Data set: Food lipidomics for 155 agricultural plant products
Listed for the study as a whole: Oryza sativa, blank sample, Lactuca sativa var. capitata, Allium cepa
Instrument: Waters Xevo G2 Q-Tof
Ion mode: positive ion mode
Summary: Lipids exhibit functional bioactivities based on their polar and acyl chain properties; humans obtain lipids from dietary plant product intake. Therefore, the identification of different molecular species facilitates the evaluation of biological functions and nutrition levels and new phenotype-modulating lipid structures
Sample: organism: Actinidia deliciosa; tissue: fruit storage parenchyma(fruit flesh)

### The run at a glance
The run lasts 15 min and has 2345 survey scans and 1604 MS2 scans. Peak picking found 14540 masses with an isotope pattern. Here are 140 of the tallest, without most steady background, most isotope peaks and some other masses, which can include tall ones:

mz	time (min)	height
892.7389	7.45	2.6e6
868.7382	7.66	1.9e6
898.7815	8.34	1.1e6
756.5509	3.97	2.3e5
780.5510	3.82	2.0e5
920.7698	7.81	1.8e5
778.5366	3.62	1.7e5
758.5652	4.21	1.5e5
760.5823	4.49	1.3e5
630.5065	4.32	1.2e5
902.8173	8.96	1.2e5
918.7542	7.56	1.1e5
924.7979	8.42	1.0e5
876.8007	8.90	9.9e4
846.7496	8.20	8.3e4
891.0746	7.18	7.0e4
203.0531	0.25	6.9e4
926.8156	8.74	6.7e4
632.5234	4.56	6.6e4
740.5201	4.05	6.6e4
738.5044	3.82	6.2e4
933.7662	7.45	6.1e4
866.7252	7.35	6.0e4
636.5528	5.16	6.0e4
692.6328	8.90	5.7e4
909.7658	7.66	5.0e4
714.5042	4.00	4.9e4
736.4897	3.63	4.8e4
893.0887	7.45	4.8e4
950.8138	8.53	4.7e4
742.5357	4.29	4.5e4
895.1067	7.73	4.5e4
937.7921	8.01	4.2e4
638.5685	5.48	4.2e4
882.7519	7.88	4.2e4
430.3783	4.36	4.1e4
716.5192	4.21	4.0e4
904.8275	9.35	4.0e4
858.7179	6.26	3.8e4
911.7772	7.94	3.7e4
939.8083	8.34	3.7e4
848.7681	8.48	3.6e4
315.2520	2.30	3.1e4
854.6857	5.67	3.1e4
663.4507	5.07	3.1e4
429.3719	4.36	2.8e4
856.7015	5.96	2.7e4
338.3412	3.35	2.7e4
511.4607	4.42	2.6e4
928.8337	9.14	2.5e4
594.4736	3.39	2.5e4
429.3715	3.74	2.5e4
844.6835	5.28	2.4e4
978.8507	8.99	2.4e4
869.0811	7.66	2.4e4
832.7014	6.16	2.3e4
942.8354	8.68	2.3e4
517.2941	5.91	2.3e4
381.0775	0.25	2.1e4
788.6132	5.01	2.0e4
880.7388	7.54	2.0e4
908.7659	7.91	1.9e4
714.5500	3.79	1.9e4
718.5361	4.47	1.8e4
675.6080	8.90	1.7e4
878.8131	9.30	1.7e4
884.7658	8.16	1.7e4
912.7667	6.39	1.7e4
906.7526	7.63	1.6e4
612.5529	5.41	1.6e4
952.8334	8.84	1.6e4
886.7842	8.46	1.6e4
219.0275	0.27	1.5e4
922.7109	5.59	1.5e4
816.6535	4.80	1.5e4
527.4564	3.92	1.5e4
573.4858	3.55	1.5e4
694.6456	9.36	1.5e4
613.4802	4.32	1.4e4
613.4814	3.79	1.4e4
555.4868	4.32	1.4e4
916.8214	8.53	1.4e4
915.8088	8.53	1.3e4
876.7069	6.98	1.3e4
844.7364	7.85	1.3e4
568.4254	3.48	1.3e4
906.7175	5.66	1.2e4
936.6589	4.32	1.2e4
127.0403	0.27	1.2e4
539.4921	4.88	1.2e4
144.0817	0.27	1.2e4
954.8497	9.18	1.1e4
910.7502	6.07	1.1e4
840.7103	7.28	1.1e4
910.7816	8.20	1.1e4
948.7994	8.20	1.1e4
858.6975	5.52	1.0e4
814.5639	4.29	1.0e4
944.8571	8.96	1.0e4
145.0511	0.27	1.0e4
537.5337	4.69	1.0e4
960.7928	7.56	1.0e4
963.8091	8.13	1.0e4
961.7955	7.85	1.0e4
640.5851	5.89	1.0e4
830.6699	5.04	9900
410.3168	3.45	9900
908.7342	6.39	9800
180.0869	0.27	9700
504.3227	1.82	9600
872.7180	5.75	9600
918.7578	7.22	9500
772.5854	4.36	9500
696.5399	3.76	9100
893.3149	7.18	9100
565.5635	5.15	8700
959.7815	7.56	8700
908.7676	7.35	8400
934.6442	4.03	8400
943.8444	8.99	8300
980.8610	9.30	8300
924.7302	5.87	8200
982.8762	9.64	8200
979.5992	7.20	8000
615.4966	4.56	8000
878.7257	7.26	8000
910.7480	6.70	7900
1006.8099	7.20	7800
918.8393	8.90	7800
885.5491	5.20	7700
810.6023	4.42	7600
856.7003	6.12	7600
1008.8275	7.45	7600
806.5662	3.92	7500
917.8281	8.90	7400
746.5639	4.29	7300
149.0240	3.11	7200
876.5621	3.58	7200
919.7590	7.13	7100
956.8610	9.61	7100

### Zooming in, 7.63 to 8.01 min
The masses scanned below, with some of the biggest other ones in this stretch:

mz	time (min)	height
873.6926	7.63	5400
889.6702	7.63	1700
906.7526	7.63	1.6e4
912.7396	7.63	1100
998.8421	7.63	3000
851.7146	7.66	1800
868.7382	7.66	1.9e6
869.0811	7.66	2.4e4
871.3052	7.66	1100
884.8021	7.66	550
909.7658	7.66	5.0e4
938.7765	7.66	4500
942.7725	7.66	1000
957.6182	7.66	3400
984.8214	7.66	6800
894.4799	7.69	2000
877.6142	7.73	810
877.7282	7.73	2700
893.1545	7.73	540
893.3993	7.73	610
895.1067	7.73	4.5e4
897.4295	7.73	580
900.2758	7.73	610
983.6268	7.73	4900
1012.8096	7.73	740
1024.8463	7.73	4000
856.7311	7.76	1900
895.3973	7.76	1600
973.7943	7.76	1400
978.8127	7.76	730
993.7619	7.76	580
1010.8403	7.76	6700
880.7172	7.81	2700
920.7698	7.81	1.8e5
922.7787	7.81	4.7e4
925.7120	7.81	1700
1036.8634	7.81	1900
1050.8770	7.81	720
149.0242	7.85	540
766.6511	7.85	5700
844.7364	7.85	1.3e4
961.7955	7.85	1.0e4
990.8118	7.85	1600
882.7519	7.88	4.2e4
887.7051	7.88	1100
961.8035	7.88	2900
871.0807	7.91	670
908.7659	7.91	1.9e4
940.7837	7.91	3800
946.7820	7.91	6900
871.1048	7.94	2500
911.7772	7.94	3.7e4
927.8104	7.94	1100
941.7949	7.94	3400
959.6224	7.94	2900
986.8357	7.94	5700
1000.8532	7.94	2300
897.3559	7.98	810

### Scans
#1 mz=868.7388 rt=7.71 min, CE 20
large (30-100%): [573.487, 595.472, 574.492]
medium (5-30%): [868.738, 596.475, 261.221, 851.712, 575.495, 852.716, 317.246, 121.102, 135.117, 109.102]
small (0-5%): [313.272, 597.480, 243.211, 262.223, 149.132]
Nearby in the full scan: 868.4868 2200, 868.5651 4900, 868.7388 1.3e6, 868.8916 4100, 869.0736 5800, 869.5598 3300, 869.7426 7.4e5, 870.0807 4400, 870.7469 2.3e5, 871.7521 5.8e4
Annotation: [M+NH4]+ of TG 52:6, C55H94O6 (rule-based lipid annotation).
Assigned peaks: 109.102 = C8H13+ | 243.211 = C18H27+ | 261.221 = C18H29O+ | 313.272 = C19H37O3+ | 317.246 = C21H33O2+ | 573.487 = C37H65O4+ | 595.472 = C39H63O4+ | 851.712 = C55H95O6+ (NH3 lost) | 852.716 = C54H94NO6+ (CH4 lost) | 868.738 = C55H98NO6+ precursor

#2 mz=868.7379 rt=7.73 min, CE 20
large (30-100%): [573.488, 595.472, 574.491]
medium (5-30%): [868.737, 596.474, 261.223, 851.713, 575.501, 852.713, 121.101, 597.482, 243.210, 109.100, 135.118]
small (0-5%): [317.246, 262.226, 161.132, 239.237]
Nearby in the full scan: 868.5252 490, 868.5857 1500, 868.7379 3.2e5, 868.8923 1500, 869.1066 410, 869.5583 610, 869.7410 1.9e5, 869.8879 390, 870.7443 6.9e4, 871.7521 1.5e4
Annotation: Composition C55H98NO6+; not identified further. Class: Glycerolipids.
Assigned peaks: 109.100 = C8H13+ | 243.210 = C18H27+ | 261.223 = C18H29O+ | 317.246 = C21H33O2+ | 573.488 = C37H65O4+ | 575.501 = C37H67O4+ | 595.472 = C39H63O4+ | 597.482 = C39H65O4+ | 851.713 = C55H95O6+ (NH3 lost) | 852.713 = C54H94NO6+ (CH4 lost) | 868.737 = C55H98NO6+ precursor

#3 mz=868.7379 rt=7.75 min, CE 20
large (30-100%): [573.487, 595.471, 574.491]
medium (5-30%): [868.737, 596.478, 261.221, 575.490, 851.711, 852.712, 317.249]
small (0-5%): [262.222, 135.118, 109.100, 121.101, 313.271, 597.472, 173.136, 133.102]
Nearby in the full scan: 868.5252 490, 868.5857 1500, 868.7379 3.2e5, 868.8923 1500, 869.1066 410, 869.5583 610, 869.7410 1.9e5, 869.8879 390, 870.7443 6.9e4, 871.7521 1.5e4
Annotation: Level 3: TG 52:6 | C55H94O6 | [M+NH4]+. Sum composition; the individual chains are not resolved.
Assigned peaks: 109.100 = C8H13+ | 261.221 = C18H29O+ | 317.249 = C21H33O2+ | 573.487 = C37H65O4+ | 595.471 = C39H63O4+ | 851.711 = C55H95O6+ (NH3 lost) | 852.712 = C54H94NO6+ (CH4 lost) | 868.737 = C55H98NO6+ precursor

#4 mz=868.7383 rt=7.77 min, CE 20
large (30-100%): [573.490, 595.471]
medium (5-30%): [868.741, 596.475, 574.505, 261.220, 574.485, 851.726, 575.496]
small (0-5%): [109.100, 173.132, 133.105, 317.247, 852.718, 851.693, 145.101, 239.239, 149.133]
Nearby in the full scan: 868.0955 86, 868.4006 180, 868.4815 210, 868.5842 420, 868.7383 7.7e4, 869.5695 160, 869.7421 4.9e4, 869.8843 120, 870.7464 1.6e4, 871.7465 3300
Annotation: [M+NH4]+ of TG 52:6, C55H94O6 (rule-based lipid annotation).
Assigned peaks: 109.100 = C8H13+ | 173.132 = C13H17+ | 261.220 = C18H29O+ | 317.247 = C21H33O2+ | 573.490 = C37H65O4+ | 574.485 = C36H64NO4+ | 574.505 = C33H68NO6+ | 595.471 = C39H63O4+ | 868.741 = C55H98NO6+ precursor

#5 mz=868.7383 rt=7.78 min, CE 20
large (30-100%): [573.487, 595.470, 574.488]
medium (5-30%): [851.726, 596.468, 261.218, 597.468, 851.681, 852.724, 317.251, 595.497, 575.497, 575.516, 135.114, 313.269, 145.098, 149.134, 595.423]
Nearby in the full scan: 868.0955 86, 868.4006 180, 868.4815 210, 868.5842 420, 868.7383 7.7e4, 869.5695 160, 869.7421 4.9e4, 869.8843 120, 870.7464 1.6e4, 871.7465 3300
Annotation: Composition C55H98NO6+; not identified further. Class: Glycerolipids.
Assigned peaks: 149.134 = C11H17+ | 573.487 = C37H65O4+ | 575.516 = C41H67O+ | 595.470 = C39H63O4+ | 595.497 = C36H67O6+ | 596.468 = C38H62NO4+

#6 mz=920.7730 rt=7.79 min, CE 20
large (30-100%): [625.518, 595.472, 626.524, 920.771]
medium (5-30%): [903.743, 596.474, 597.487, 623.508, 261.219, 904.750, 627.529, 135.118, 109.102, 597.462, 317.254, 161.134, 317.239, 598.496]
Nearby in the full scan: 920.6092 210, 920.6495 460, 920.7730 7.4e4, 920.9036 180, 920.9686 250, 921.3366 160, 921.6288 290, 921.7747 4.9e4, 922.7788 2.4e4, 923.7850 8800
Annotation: [M+NH4]+ of TG 56:8, C59H98O6 (rule-based lipid annotation).
Assigned peaks: 109.102 = C8H13+ | 161.134 = C12H17+ | 261.219 = C18H29O+ | 595.472 = C39H63O4+ | 597.487 = C39H65O4+ | 623.508 = C41H67O4+ | 625.518 = C41H69O4+ | 903.743 = C59H99O6+ (NH3 lost) | 920.771 = C59H102NO6+ precursor

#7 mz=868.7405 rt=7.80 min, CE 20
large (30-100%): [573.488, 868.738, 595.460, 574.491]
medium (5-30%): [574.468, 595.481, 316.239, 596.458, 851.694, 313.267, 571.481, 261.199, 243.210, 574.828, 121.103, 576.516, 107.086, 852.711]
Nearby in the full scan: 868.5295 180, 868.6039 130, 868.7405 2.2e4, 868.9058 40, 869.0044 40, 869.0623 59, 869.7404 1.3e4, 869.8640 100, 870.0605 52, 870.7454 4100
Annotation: Composition C55H98NO6+; not identified further. Class: Glycerolipids.
Assigned peaks: 107.086 = C8H11+ | 243.210 = C18H27+ | 573.488 = C37H65O4+ | 852.711 = C54H94NO6+ (CH4 lost) | 868.738 = C55H98NO6+ precursor

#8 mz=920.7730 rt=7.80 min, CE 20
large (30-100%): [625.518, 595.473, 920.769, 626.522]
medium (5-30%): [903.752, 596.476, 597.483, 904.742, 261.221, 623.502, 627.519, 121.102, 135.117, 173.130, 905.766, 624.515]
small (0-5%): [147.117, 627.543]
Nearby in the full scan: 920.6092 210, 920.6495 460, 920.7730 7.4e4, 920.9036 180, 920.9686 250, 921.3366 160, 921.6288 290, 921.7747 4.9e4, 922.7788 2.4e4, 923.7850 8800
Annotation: triacylglycerol; TG 56:8; C59H98O6; [M+NH4]+.
Assigned peaks: 147.117 = C11H15+ | 261.221 = C18H29O+ | 595.473 = C39H63O4+ | 597.483 = C39H65O4+ | 623.502 = C41H67O4+ | 624.515 = C37H70NO6+ | 625.518 = C41H69O4+ | 903.752 = C59H99O6+ (NH3 lost) | 904.742 = C58H98NO6+ (CH4 lost) | 920.769 = C59H102NO6+ precursor

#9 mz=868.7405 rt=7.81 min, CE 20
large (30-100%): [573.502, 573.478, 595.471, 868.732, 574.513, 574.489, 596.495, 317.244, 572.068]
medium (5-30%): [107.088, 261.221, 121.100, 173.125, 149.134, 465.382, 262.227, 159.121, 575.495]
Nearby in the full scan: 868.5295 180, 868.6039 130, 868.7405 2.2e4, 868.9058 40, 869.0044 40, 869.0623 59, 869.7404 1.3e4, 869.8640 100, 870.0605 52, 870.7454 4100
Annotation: Composition C55H98NO6+; not identified further. Class: Glycerolipids.
Assigned peaks: 261.221 = C18H29O+ | 574.489 = C36H64NO4+ | 595.471 = C39H63O4+ | 868.732 = C55H98NO6+ precursor

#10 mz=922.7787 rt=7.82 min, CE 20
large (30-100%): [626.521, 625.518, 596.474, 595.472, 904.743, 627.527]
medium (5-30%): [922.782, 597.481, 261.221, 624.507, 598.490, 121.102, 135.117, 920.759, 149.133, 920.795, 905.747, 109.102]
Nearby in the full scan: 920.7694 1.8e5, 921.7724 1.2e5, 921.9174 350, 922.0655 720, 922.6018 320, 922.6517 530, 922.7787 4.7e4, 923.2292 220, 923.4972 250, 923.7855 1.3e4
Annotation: Composition C59H104NO6+; not identified further. Class: Glycerolipids.
Assigned peaks: 109.102 = C8H13+ | 149.133 = C11H17+ | 261.221 = C18H29O+ | 595.472 = C39H63O4+ | 625.518 = C41H69O4+ | 922.782 = C59H104NO6+ precursor

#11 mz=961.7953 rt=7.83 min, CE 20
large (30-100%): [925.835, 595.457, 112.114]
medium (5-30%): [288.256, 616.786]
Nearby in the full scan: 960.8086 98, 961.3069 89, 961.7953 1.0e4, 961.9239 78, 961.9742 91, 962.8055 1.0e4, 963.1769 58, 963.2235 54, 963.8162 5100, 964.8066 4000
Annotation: Composition C61H105N2O6+; not identified further. Another ion of the same compound would help confirm this. Much of the strong signal is not assigned to this ion.

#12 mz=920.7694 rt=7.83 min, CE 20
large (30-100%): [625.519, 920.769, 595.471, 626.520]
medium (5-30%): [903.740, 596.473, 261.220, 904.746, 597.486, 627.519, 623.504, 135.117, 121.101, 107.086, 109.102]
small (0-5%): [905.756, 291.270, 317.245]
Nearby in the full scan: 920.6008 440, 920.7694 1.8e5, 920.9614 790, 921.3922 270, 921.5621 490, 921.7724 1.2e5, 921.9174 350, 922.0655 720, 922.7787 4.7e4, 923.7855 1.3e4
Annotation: Composition C59H102NO6+; not identified further. Class: Glycerolipids.
Assigned peaks: 107.086 = C8H11+ | 109.102 = C8H13+ | 261.220 = C18H29O+ | 291.270 = C20H35O+ | 595.471 = C39H63O4+ | 597.486 = C39H65O4+ | 623.504 = C41H67O4+ | 625.519 = C41H69O4+ | 903.740 = C59H99O6+ (NH3 lost) | 904.746 = C58H98NO6+ (CH4 lost) | 920.769 = C59H102NO6+ precursor

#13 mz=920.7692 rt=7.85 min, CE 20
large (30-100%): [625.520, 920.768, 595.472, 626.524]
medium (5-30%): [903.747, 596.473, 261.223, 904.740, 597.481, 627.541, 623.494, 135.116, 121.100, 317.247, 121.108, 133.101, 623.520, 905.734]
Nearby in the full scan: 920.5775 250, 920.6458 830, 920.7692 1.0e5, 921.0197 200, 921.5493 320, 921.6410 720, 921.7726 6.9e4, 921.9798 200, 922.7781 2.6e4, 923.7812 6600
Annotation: Composition C59H102NO6+; not identified further. Class: Glycerolipids.
Assigned peaks: 133.101 = C10H13+ | 261.223 = C18H29O+ | 317.247 = C21H33O2+ | 595.472 = C39H63O4+ | 623.520 = C38H71O6+ | 625.520 = C41H69O4+ | 903.747 = C59H99O6+ (NH3 lost) | 904.740 = C58H98NO6+ (CH4 lost) | 920.768 = C59H102NO6+ precursor

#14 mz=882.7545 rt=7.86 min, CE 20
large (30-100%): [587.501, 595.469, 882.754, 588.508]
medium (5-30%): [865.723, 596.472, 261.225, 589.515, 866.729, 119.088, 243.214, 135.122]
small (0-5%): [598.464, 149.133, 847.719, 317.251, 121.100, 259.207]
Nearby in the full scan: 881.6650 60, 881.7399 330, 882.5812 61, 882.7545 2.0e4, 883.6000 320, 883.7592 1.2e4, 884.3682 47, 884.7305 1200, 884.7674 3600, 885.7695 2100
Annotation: [M+NH4]+ of TG 53:6, C56H96O6 (rule-based lipid annotation).
Assigned peaks: 149.133 = C11H17+ | 259.207 = C18H27O+ | 587.501 = C38H67O4+ | 589.515 = C38H69O4+ | 595.469 = C39H63O4+ | 847.719 = C56H95O5+ (H2O + NH3 lost) | 865.723 = C56H97O6+ (NH3 lost) | 882.754 = C56H100NO6+ precursor

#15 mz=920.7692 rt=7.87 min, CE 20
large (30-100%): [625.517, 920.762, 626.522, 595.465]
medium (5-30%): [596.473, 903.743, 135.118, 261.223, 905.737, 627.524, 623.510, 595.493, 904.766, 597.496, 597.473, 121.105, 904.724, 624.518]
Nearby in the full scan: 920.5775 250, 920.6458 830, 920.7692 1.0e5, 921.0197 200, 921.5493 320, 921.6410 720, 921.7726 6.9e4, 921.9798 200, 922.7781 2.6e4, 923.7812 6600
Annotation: Composition C59H102NO6+; not identified further. Class: Glycerolipids.
Assigned peaks: 261.223 = C18H29O+ | 595.493 = C36H67O6+ | 596.473 = C38H62NO4+ | 624.518 = C37H70NO6+ | 625.517 = C41H69O4+ | 903.743 = C59H99O6+ (NH3 lost) | 920.762 = C59H102NO6+ precursor

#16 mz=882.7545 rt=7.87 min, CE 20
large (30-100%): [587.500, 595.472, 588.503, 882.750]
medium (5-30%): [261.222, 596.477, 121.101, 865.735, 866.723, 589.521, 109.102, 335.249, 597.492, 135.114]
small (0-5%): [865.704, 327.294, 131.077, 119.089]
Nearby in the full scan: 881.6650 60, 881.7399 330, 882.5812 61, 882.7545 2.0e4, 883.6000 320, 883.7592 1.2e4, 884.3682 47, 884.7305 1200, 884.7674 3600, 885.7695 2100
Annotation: Composition C56H100NO6+; not identified further. Class: Glycerolipids.
Assigned peaks: 109.102 = C8H13+ | 261.222 = C18H29O+ | 587.500 = C38H67O4+ | 589.521 = C38H69O4+ | 595.472 = C39H63O4+ | 597.492 = C39H65O4+ | 865.735 = C56H97O6+ (NH3 lost) | 866.723 = C55H96NO6+ (CH4 lost) | 882.750 = C56H100NO6+ precursor

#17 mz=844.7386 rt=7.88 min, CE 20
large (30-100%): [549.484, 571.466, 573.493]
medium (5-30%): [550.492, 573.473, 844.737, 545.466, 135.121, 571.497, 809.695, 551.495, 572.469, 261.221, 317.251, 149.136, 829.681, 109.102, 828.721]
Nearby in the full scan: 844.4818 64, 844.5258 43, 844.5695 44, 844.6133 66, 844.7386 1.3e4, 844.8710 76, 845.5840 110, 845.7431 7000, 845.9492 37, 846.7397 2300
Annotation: Composition C53H98NO6+; not identified further. Class: Glycerolipids.
Assigned peaks: 109.102 = C8H13+ | 261.221 = C18H29O+ | 549.484 = C35H65O4+ | 571.466 = C37H63O4+ | 571.497 = C34H67O6+ | 573.493 = C37H65O4+ | 809.695 = C53H93O5+ (H2O + NH3 lost) | 844.737 = C53H98NO6+ precursor

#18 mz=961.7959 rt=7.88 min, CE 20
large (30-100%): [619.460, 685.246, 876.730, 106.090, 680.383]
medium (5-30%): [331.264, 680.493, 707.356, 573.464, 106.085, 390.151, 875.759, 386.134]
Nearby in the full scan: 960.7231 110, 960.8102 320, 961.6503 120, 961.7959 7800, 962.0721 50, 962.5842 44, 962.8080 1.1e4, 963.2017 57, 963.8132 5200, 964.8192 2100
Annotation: Composition C61H105N2O6+; not identified further. Another ion of the same compound would help confirm this.
Assigned peaks: 106.085 = C4H12NO2+ | 331.264 = C22H35O2+ | 680.493 = C42H66NO6+ | 875.759 = C57H99N2O4+ (C4H6O2 lost)

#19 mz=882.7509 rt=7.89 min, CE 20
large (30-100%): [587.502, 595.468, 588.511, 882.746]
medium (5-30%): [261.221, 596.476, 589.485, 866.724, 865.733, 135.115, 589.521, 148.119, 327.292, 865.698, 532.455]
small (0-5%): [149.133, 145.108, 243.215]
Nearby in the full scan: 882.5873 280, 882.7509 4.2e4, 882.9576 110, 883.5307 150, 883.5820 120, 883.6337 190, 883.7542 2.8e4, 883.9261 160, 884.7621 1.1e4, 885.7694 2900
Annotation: triacylglycerol; TG 53:6; C56H96O6; [M+NH4]+.
Assigned peaks: 149.133 = C11H17+ | 261.221 = C18H29O+ | 532.455 = C30H62NO6+ | 587.502 = C38H67O4+ | 589.485 = C37H65O5+ | 589.521 = C38H69O4+ | 595.468 = C39H63O4+ | 865.733 = C56H97O6+ (NH3 lost) | 866.724 = C55H96NO6+ (CH4 lost) | 882.746 = C56H100NO6+ precursor

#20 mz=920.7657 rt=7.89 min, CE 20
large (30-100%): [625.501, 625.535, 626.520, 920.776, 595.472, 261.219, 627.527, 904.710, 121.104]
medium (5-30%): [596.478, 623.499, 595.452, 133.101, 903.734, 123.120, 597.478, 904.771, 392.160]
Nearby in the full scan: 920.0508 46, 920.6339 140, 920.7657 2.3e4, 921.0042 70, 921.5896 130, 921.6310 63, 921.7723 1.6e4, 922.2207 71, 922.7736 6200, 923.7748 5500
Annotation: Composition C59H102NO6+; not identified further. Class: Glycerolipids.
Assigned peaks: 133.101 = C10H13+ | 261.219 = C18H29O+ | 595.472 = C39H63O4+ | 623.499 = C41H67O4+ | 625.535 = C38H73O6+ | 626.520 = C40H68NO4+ | 920.776 = C59H102NO6+ precursor

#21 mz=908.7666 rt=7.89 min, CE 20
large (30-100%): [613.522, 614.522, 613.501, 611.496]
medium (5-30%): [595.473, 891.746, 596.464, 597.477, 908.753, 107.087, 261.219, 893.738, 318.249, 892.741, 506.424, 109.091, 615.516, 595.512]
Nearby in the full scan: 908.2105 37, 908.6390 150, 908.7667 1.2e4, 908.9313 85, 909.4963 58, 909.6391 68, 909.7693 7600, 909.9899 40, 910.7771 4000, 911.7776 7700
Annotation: Composition C58H102NO6+; not identified further. Class: Glycerolipids.
Assigned peaks: 107.087 = C8H11+ | 261.219 = C18H29O+ | 506.424 = C31H56NO4+ | 595.473 = C39H63O4+ | 595.512 = C40H67O3+ | 596.464 = C38H62NO4+ | 613.522 = C40H69O4+ | 891.746 = C58H99O6+ (NH3 lost) | 892.741 = C57H98NO6+ (CH4 lost)

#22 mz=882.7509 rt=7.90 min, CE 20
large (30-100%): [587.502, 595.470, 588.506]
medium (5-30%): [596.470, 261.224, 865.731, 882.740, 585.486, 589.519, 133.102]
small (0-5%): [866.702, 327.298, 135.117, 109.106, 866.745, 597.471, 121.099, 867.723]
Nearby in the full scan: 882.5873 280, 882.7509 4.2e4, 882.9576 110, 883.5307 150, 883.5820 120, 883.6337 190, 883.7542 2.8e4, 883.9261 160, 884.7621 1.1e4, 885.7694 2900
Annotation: Composition C56H100NO6+; not identified further. Class: Glycerolipids.
Assigned peaks: 133.102 = C10H13+ | 261.224 = C18H29O+ | 585.486 = C38H65O4+ | 587.502 = C38H67O4+ | 589.519 = C38H69O4+ | 595.470 = C39H63O4+ | 596.470 = C38H62NO4+ | 865.731 = C56H97O6+ (NH3 lost)

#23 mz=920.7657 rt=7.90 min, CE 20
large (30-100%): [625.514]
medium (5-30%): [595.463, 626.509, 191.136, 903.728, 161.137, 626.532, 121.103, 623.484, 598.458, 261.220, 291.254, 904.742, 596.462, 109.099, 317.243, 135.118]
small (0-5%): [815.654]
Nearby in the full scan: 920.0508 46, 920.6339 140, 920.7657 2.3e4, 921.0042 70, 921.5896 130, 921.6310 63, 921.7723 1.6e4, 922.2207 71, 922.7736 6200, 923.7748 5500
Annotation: Composition C59H102NO6+; not identified further. Class: Glycerolipids.
Assigned peaks: 261.220 = C18H29O+ | 291.254 = C16H35O4+ | 596.462 = C38H62NO4+ | 625.514 = C41H69O4+ | 626.509 = C40H68NO4+ | 626.532 = C37H72NO6+ | 904.742 = C58H98NO6+ (CH4 lost)

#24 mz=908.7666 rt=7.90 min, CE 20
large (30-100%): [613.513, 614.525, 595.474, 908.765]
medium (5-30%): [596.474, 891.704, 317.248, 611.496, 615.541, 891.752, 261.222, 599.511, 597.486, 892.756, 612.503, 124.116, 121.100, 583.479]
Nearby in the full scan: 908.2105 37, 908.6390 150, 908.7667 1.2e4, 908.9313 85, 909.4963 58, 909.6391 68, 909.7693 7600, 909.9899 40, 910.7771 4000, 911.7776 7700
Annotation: triacylglycerol; TG 55:7; C58H98O6; [M+NH4]+.
Assigned peaks: 261.222 = C18H29O+ | 317.248 = C21H33O2+ | 595.474 = C39H63O4+ | 597.486 = C39H65O4+ | 612.503 = C39H66NO4+ | 613.513 = C40H69O4+ | 615.541 = C40H71O4+ | 891.752 = C58H99O6+ (NH3 lost) | 908.765 = C58H102NO6+ precursor

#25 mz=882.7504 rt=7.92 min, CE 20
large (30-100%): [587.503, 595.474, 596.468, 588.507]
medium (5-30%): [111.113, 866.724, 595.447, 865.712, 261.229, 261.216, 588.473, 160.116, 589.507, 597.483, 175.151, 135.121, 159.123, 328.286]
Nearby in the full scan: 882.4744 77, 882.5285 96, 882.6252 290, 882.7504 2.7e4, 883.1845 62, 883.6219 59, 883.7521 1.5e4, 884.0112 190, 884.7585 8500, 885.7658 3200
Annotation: Composition C56H100NO6+; not identified further. Class: Glycerolipids.
Assigned peaks: 328.286 = C19H38NO3+ | 587.503 = C38H67O4+ | 595.474 = C39H63O4+ | 596.468 = C38H62NO4+ | 597.483 = C39H65O4+ | 866.724 = C55H96NO6+ (CH4 lost)

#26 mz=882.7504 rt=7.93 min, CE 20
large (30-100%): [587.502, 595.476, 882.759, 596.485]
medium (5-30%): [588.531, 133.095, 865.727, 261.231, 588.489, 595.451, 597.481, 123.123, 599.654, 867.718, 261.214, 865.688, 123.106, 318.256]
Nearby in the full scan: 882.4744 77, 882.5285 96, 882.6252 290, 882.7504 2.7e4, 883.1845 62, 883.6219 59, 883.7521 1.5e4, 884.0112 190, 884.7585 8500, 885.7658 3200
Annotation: Composition C56H100NO6+; not identified further. Class: Glycerolipids.
Assigned peaks: 587.502 = C38H67O4+ | 588.531 = C38H70NO3+ | 595.476 = C39H63O4+ | 596.485 = C35H66NO6+ | 599.654 = C43H83+ | 865.727 = C56H97O6+ (NH3 lost) | 882.759 = C56H100NO6+ precursor

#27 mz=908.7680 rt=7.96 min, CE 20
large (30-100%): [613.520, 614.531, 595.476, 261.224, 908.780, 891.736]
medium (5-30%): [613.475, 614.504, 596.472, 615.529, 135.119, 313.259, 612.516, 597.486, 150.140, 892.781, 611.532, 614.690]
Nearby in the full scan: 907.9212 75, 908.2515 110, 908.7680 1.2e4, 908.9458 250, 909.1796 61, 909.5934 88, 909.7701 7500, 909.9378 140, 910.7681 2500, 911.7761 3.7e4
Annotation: Composition C58H102NO6+; not identified further. Class: Glycerolipids.
Assigned peaks: 261.224 = C18H29O+ | 595.476 = C39H63O4+ | 596.472 = C38H62NO4+ | 597.486 = C39H65O4+ | 612.516 = C36H70NO6+ | 613.520 = C40H69O4+ | 614.531 = C36H72NO6+ | 615.529 = C40H71O4+ | 891.736 = C58H99O6+ (NH3 lost) | 908.780 = C58H102NO6+ precursor

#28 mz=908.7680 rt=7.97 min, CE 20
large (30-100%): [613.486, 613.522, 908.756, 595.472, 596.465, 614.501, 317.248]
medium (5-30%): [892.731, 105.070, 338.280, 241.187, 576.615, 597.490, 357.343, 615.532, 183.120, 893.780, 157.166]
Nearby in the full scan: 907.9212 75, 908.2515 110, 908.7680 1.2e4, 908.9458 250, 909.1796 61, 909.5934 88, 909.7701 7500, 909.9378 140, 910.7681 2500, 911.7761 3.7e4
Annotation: Composition C58H102NO6+; not identified further. Class: Glycerolipids.
Assigned peaks: 105.070 = C8H9+ | 317.248 = C21H33O2+ | 595.472 = C39H63O4+ | 596.465 = C38H62NO4+ | 597.490 = C39H65O4+ | 613.486 = C39H65O5+ | 613.522 = C40H69O4+ | 615.532 = C40H71O4+ | 892.731 = C57H98NO6+ (CH4 lost)

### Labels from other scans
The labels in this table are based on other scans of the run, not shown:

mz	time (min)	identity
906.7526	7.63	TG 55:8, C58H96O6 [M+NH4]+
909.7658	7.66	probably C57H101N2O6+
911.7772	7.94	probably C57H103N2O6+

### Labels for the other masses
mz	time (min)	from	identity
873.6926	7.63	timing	probably [M+Na]+ of the molecule that gives 868.7382 (TG 52:6)
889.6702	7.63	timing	probably [M+K]+ of the molecule that gives 868.7382 (TG 52:6)
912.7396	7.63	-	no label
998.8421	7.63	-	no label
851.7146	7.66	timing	probably [M+H]+ of the molecule that gives 868.7382 (TG 52:6)
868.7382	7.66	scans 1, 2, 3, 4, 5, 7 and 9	TG 52:6, C55H94O6 [M+NH4]+
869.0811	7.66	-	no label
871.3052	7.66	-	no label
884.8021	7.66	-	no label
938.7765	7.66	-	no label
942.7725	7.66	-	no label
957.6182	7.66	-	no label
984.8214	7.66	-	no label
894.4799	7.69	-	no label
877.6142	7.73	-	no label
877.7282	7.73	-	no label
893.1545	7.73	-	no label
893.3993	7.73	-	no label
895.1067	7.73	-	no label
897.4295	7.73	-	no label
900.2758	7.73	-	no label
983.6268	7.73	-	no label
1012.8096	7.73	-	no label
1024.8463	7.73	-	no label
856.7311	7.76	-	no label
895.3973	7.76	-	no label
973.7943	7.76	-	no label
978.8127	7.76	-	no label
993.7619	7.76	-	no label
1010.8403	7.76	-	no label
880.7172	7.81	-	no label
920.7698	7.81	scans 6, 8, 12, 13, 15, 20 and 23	TG 56:8, C59H98O6 [M+NH4]+
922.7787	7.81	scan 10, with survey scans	probably an isotope peak of 920.7698, and not the ion that its scan alone suggests
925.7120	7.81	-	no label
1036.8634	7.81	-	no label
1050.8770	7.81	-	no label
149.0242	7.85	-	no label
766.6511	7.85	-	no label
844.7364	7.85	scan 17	C53H98NO6+
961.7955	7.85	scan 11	probably C61H105N2O6+ (the spectrum may be mixed)
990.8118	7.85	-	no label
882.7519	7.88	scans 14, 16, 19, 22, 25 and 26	TG 53:6, C56H96O6 [M+NH4]+
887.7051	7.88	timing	probably [M+Na]+ of the molecule that gives 882.7519 (TG 53:6)
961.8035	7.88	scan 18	probably C61H105N2O6+
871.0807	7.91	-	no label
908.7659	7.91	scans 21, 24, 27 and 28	TG 55:7, C58H98O6 [M+NH4]+
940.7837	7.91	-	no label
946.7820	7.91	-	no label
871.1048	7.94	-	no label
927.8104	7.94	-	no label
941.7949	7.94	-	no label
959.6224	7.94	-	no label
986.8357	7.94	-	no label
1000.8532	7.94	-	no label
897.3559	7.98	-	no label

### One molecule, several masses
- At 7.66 min, 4 masses probably come from one molecule, TG 52:6 (C55H94O6): 868.7382 [M+NH4]+, 851.7146 [M+H]+, 873.6926 [M+Na]+ and 889.6702 [M+K]+.
- At 7.88 min, 2 masses probably come from one molecule, TG 53:6 (C56H96O6): 882.7519 [M+NH4]+ and 887.7051 [M+Na]+.